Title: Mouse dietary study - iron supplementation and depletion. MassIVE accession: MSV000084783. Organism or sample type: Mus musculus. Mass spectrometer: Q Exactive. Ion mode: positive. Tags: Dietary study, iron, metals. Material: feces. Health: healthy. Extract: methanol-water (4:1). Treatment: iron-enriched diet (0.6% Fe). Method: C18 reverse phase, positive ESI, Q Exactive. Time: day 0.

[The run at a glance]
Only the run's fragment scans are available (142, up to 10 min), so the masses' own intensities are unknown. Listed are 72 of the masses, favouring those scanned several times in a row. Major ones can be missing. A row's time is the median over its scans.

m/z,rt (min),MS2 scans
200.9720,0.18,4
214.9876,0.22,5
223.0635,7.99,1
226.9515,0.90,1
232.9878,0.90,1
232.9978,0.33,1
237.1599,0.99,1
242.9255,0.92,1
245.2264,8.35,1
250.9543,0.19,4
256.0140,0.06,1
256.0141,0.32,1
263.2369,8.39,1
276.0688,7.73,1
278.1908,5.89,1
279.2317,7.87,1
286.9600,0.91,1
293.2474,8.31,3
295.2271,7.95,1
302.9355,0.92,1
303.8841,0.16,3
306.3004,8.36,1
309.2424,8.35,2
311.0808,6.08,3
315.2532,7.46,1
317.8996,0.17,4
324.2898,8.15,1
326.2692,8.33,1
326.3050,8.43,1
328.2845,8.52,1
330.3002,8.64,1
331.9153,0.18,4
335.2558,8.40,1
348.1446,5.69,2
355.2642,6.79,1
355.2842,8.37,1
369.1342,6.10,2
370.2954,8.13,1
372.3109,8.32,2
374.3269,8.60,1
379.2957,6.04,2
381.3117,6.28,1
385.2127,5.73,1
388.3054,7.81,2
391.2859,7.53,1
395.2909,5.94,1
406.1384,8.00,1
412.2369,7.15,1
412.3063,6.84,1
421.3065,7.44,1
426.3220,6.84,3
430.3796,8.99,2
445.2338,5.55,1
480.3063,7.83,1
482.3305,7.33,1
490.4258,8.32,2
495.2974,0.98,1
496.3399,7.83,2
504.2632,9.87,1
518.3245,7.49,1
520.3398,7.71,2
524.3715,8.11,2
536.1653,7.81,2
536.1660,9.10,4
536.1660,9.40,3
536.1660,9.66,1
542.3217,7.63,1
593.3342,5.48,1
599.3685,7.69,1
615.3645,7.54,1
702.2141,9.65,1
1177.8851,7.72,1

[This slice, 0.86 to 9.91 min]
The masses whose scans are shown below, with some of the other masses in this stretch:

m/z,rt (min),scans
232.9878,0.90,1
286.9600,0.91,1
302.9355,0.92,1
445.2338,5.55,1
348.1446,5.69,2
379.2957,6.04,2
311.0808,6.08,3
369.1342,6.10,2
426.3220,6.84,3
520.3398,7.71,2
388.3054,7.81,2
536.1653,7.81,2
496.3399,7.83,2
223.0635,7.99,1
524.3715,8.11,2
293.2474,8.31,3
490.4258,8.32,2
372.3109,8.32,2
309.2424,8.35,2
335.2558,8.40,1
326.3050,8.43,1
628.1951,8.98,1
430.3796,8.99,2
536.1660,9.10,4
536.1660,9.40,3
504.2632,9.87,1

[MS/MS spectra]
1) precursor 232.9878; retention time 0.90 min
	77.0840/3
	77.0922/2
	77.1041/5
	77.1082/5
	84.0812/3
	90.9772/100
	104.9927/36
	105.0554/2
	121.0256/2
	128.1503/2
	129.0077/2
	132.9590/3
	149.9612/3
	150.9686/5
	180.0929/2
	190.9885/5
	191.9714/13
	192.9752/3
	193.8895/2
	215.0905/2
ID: Likely inorganic or metal-containing ion.

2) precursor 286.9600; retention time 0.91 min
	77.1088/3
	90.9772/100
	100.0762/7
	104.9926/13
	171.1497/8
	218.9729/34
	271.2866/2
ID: Unassigned.

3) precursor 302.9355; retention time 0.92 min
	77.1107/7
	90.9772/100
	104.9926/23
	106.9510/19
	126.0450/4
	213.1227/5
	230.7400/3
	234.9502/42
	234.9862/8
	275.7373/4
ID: Likely inorganic or metal-containing ion.

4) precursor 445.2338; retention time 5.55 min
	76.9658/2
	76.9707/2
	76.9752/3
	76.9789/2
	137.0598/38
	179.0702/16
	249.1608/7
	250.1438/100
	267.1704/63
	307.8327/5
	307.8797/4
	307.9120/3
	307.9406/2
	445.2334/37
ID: Tentatively JBIR-94, COc1cc(CCC(=O)NCCCCNC(=O)CCc2ccc(O)c(OC)c2)ccc1O (C24H32N2O6, [M+H]+). Class: Phenols.
Candidates for C24H32N2O6 [M+H]+, with the chance of each:
  JBIR-94, COc1cc(CCC(=O)NCCCCNC(=O)CCc2ccc(O)c(OC)c2)ccc1O 0.66
  something else 0.34

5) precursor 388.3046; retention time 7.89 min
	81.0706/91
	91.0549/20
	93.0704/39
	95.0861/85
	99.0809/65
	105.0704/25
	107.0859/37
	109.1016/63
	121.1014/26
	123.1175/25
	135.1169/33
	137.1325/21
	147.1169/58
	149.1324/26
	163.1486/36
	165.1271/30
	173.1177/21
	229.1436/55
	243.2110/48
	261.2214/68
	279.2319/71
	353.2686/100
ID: Ion C21H42NO5+, likely [M+NH4]+ of C21H38O5; structure open.

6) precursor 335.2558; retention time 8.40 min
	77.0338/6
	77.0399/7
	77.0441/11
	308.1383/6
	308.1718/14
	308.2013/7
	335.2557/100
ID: Best ion formula, uncertain: C19H36NaO3+. Another ion of the same compound would help confirm this.

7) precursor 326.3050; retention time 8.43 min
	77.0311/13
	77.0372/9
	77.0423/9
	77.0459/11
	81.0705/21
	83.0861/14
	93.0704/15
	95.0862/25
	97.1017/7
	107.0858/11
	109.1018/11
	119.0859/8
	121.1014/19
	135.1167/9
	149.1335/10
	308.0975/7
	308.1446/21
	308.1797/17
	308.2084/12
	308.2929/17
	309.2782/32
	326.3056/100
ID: Composition C20H40NO2+; not identified further.

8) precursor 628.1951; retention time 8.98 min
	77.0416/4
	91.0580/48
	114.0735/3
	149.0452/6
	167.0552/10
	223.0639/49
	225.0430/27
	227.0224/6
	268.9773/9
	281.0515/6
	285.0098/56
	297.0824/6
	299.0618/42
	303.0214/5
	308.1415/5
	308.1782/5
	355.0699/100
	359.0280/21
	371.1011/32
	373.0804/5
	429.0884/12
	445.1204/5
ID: Likely siloxane background ion.

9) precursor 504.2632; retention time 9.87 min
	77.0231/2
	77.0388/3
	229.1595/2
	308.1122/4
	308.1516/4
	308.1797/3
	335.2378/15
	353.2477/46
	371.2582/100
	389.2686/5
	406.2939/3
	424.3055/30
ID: Best ion formula, uncertain: C24H42NO8S+.

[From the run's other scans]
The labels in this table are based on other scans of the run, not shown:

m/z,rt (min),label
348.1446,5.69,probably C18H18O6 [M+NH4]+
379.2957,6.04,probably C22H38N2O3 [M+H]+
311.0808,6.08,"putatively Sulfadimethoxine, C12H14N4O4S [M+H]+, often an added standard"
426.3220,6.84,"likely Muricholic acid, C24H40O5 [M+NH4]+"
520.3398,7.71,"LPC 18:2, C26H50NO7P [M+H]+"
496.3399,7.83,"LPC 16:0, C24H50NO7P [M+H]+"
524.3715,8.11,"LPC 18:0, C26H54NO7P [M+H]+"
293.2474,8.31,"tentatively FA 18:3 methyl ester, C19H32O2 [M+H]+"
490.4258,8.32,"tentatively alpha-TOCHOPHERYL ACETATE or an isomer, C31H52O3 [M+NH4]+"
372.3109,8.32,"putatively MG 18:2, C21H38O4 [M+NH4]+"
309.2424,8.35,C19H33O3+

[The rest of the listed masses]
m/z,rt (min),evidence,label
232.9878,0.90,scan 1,probably an inorganic or metal-containing ion
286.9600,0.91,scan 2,no label
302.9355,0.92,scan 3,probably an inorganic or metal-containing ion
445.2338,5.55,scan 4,"tentatively JBIR-94, C24H32N2O6 [M+H]+"
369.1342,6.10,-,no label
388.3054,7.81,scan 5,probably C21H38O5 [M+NH4]+
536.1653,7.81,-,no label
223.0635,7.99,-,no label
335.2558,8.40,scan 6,tentatively C19H36NaO3+
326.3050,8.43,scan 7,probably C20H40NO2+
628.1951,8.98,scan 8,probably a siloxane background ion
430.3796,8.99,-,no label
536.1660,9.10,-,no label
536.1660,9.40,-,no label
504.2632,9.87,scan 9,tentatively C24H42NO8S+